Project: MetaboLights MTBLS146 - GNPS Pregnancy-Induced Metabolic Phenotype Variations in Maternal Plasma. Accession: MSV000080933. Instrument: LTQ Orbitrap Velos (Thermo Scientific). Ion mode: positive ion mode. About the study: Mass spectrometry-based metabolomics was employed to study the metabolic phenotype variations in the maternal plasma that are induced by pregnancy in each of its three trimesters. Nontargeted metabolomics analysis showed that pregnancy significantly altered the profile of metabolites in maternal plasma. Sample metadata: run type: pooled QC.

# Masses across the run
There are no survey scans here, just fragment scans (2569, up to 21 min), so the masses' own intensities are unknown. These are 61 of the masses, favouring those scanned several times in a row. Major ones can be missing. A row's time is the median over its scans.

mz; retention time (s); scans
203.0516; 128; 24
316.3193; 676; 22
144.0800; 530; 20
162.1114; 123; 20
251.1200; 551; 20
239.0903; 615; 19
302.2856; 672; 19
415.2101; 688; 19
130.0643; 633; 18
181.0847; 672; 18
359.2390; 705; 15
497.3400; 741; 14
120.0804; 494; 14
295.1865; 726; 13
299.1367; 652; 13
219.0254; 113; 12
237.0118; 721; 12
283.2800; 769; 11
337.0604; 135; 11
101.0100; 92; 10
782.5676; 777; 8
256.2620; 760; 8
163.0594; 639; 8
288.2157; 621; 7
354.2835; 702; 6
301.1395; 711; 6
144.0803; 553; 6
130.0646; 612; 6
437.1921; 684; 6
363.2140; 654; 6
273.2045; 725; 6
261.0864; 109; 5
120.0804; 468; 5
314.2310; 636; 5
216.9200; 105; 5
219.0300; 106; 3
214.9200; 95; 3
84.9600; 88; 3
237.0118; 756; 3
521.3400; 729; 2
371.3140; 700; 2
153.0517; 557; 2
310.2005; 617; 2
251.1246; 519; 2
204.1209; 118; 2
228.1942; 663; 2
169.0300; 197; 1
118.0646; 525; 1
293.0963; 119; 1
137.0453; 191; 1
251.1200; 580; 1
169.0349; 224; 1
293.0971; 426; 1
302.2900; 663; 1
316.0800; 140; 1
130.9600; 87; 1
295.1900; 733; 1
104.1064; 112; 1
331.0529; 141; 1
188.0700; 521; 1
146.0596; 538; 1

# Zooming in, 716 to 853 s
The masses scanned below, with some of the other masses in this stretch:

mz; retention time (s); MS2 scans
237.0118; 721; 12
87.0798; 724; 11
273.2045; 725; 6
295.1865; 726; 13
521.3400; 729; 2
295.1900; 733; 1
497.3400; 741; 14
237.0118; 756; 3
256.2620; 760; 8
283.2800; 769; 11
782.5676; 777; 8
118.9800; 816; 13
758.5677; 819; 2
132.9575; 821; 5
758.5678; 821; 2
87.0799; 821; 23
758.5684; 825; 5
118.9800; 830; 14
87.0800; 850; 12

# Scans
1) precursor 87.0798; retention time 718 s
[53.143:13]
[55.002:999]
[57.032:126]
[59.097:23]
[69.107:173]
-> Ion formula probably C5H11O+. This scan alone may not settle the call. Much of the strong signal is not assigned to this ion.

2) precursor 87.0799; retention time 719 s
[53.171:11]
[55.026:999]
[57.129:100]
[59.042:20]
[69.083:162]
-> Ion formula probably C5H11O+. This scan alone may not settle the call. Much of the strong signal is not assigned to this ion.

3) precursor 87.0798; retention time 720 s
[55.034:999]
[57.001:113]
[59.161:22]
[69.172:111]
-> Ion formula probably C5H11O+. This scan alone may not settle the call. Much of the strong signal is not assigned to this ion.

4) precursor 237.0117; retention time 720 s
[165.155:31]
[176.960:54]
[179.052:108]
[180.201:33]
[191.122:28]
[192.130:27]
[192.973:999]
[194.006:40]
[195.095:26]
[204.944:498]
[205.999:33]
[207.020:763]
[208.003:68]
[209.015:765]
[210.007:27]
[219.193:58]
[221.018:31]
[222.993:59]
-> Likely inorganic or metal-containing ion. This scan alone may not settle the call. (p = 0.78)

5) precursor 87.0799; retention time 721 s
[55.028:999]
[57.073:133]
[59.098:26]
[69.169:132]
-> Composition C5H11O+; not identified further. This scan alone may not settle the call. Much of the strong signal is not assigned to this ion.

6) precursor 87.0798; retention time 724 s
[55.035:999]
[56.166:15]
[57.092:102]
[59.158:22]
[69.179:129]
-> Composition C5H11O+; not identified further. This scan alone may not settle the call. Much of the strong signal is not assigned to this ion.

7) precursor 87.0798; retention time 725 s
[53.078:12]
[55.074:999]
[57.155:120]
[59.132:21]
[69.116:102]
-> Ion formula probably C5H11O+. This scan alone may not settle the call. Much of the strong signal is not assigned to this ion.

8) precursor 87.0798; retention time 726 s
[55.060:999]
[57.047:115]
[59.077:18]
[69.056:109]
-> Ion formula probably C5H11O+. This scan alone may not settle the call. Much of the strong signal is not assigned to this ion.

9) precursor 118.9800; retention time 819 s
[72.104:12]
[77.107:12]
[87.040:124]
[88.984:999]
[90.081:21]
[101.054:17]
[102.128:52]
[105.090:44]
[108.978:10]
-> Likely inorganic or metal-containing ion. This scan alone may not settle the call. (p = 0.78)

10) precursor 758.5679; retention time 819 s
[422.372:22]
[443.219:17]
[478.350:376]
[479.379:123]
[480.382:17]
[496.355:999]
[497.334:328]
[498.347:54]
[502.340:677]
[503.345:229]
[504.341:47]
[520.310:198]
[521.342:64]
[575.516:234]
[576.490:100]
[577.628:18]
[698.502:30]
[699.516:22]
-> Ion formula probably C42H81NO8P+. This scan alone may not settle the call.

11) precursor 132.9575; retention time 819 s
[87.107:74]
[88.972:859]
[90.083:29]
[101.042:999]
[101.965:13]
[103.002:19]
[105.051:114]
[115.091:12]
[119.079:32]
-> Likely inorganic or metal-containing ion. This scan alone may not settle the call. (p = 0.73)

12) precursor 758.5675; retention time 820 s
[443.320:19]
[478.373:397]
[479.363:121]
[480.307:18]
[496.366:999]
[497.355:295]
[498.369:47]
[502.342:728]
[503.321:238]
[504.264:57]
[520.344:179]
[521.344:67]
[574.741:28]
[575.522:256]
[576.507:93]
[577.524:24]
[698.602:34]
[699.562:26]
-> Ion formula probably C42H81NO8P+. This scan alone may not settle the call.

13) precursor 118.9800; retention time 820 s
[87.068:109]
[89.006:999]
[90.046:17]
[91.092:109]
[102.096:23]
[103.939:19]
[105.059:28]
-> Likely inorganic or metal-containing ion. This scan alone may not settle the call. (p = 0.78)

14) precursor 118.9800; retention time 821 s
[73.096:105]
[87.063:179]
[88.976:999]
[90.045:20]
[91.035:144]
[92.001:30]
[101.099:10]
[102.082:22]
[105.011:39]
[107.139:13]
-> Likely inorganic or metal-containing ion. This scan alone may not settle the call. (p = 0.78)

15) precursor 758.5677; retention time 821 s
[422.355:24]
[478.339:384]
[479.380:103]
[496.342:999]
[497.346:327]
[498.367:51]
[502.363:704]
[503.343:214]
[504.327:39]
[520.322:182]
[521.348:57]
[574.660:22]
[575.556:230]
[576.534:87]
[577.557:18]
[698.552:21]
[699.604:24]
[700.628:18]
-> Ion formula probably C42H81NO8P+. This scan alone may not settle the call. (p = 0.67).
Annotated peaks:
576.534 C37H70NO3+
575.556 C35H76O3P+
502.363 C27H53NO5P+
496.342 C24H51NO7P+

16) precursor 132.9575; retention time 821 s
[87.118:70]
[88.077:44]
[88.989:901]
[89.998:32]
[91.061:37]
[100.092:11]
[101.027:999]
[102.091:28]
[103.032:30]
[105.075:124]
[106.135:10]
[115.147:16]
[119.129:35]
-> Likely inorganic or metal-containing ion. This scan alone may not settle the call. (p = 0.67)

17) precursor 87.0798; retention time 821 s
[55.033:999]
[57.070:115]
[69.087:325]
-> Ion formula probably C5H11O+. This scan alone may not settle the call. Much of the strong signal is not assigned to this ion.

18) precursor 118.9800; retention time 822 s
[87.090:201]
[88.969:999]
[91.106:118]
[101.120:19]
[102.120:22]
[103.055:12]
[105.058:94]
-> Likely inorganic or metal-containing ion. This scan alone may not settle the call. (p = 0.78)

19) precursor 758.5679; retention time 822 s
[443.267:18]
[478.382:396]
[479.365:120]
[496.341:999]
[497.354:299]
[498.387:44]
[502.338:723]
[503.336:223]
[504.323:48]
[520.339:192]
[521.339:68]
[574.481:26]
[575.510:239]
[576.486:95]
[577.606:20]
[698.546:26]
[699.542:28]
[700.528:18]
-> Ion formula probably C42H81NO8P+. This scan alone may not settle the call. (p = 0.64).
Annotated peaks:
520.339 C26H51NO7P+
496.341 C24H51NO7P+
479.365 C29H52O3P+

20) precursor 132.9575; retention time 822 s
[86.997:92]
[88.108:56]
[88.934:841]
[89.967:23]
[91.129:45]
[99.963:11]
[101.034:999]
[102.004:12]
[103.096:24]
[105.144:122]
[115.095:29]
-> Likely inorganic or metal-containing ion. This scan alone may not settle the call. (p = 0.65)

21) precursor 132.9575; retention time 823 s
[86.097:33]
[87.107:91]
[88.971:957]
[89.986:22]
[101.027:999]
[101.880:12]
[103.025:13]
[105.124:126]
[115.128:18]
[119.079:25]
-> Likely inorganic or metal-containing ion. This scan alone may not settle the call. (p = 0.72)

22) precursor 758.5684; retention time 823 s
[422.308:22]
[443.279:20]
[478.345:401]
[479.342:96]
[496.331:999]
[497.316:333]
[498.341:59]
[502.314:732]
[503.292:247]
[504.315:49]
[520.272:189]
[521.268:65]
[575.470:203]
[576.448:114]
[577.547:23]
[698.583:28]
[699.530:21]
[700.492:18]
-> Ion formula probably C42H81NO8P+. This scan alone may not settle the call.

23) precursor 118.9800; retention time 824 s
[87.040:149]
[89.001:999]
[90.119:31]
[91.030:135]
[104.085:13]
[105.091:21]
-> Likely inorganic or metal-containing ion. This scan alone may not settle the call. (p = 0.78)

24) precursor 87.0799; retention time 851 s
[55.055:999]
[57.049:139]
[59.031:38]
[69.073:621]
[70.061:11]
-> Likely formula C5H10O ([M+H]+, ion C5H11O+). (p = 0.91).
Chance of each structure for C5H10O [M+H]+:
0.13 Pentanal, CCCCC=O
0.05 Cyclopentanol, OC1CCCC1
0.03 2-Pentanone, CCCC(C)=O
0.03 Isovaleraldehyde, CC(C)CC=O
0.76 something else
Annotated peaks:
55.055 C4H7+

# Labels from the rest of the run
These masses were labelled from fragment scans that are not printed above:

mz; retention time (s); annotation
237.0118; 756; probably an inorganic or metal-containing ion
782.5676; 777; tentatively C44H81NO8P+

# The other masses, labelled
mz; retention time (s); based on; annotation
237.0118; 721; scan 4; probably an inorganic or metal-containing ion
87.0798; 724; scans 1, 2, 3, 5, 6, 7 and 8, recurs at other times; tentatively C5H11O+ (the spectrum may be mixed) (perhaps background, or a peak's tail)
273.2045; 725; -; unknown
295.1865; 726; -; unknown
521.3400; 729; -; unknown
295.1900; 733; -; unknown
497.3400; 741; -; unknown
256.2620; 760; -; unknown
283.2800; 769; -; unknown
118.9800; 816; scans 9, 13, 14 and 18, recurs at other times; probably an inorganic or metal-containing ion (perhaps background, or a peak's tail)
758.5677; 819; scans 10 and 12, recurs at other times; tentatively C42H81NO8P+ (perhaps background, or a peak's tail)
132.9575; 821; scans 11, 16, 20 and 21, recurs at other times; probably an inorganic or metal-containing ion (perhaps background, or a peak's tail)
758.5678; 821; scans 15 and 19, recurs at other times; tentatively C42H81NO8P+ (perhaps background, or a peak's tail)
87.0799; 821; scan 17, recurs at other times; tentatively C5H11O+ (the spectrum may be mixed) (perhaps background, or a peak's tail)
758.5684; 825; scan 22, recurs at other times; tentatively C42H81NO8P+ (perhaps background, or a peak's tail)
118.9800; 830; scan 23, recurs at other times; probably an inorganic or metal-containing ion (perhaps background, or a peak's tail)
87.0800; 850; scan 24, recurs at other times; probably C5H10O [M+H]+ (perhaps background, or a peak's tail)